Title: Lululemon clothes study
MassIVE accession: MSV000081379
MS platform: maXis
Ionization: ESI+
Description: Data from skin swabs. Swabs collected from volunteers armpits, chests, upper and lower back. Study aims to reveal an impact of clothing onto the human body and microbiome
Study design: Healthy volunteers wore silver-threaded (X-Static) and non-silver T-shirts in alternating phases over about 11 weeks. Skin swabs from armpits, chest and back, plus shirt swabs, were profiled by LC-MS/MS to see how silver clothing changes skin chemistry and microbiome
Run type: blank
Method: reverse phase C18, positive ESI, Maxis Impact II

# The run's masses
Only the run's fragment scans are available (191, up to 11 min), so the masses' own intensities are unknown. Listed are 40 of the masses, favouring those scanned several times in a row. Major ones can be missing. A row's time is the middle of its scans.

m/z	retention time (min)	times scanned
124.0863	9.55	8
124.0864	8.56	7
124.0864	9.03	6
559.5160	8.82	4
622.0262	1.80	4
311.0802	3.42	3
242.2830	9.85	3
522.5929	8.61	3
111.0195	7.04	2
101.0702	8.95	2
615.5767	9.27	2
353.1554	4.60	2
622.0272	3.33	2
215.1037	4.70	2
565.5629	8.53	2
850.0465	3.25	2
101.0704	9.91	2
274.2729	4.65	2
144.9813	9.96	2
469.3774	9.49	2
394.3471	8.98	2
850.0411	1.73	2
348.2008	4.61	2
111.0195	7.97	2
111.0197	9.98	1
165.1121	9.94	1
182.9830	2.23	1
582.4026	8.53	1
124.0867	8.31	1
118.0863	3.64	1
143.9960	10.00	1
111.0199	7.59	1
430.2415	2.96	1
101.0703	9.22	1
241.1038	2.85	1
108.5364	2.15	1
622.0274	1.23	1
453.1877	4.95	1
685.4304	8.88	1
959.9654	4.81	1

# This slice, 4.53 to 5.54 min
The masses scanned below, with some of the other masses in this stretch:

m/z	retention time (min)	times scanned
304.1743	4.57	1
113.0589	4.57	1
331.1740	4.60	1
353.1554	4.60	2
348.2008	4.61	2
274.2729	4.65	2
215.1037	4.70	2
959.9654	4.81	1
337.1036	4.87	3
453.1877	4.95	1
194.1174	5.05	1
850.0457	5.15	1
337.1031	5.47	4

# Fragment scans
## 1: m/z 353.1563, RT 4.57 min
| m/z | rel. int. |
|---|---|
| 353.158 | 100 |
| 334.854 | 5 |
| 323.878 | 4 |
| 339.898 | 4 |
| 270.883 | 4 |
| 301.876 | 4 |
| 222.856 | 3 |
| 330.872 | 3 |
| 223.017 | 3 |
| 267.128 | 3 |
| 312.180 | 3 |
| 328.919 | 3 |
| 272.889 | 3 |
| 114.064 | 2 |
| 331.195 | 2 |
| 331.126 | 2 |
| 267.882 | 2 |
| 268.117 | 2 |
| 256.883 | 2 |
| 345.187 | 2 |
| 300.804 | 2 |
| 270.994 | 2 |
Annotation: Ion formula probably C16H26NaO7+. Another ion of the same compound would help confirm this.

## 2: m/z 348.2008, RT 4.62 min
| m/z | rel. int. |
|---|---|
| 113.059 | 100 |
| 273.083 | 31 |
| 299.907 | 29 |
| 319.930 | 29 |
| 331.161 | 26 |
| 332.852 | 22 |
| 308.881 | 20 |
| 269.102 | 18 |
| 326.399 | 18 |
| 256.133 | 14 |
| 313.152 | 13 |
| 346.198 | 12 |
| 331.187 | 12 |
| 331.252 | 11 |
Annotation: [M+NH4]+ of C16H26O7; best candidate, uncertain: Tetraethylene glycol dimethacrylate, C=C(C)C(=O)OCCOCCOCCOCCOC(=O)C(=C)C. Much of the strong signal is not assigned to this ion.

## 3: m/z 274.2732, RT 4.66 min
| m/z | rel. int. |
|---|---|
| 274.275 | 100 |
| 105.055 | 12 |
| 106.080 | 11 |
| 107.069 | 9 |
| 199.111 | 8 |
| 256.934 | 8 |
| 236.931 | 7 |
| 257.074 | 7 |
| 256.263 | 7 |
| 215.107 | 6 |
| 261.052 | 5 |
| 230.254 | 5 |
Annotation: Ion formula probably C16H36NO2+. This scan alone may not settle the call.

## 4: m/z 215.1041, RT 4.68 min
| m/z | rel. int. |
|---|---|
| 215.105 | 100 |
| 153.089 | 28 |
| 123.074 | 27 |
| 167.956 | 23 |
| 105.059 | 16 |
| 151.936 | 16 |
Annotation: Ion formula probably C14H15O2+. May be an in-source fragment.

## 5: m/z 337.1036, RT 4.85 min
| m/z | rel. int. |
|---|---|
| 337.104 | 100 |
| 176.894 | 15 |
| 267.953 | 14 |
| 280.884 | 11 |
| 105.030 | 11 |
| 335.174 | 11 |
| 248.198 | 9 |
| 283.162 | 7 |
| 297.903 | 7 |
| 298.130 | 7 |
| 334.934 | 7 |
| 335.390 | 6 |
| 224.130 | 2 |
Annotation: The ion is C18H18NaO5+. Another ion of the same compound would help confirm this.

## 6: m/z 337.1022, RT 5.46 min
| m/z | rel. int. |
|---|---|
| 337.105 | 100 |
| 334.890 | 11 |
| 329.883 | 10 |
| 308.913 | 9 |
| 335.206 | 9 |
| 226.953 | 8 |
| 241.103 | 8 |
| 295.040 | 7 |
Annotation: Ion formula probably C18H18NaO5+. Another ion of the same compound would help confirm this.

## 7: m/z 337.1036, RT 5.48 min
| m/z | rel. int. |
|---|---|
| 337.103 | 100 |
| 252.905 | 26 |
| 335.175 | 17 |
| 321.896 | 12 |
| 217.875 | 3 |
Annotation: Ion formula probably C18H18NaO5+. Another ion of the same compound would help confirm this.

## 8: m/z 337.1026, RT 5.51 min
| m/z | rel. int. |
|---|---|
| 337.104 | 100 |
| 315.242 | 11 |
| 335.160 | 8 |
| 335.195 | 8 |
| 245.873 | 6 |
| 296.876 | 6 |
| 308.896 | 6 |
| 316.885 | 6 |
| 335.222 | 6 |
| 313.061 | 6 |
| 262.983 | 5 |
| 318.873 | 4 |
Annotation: Ion formula probably C18H18NaO5+. Another ion of the same compound would help confirm this.

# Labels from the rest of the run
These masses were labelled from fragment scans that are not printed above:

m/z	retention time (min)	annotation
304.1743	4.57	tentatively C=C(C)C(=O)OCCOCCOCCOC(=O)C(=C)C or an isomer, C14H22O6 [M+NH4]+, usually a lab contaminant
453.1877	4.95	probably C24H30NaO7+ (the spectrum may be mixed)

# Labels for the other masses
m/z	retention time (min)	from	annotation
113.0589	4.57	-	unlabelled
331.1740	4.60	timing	probably [M+H]+ of the molecule that gives 348.2008 (tentatively Tetraethylene glycol dimethacrylate), usually a lab contaminant
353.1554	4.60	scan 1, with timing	probably [M+Na]+ of the molecule that gives 348.2008 (tentatively Tetraethylene glycol dimethacrylate), usually a lab contaminant
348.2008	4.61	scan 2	tentatively Tetraethylene glycol dimethacrylate, C16H26O7 [M+NH4]+ (the spectrum may be mixed), usually a lab contaminant
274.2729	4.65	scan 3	tentatively C16H36NO2+
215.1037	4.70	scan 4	tentatively C14H15O2+
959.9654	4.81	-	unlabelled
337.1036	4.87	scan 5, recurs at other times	probably C18H18NaO5+ (perhaps background, or a peak's tail)
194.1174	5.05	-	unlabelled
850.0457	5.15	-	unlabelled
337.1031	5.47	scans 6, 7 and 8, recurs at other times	tentatively C18H18NaO5+ (perhaps background, or a peak's tail)

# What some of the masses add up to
- At 4.61 min, 3 masses probably come from one molecule, tentatively Tetraethylene glycol dimethacrylate (C16H26O7), usually a lab contaminant: 348.2008 [M+NH4]+, 331.1740 [M+H]+ and 353.1554 [M+Na]+.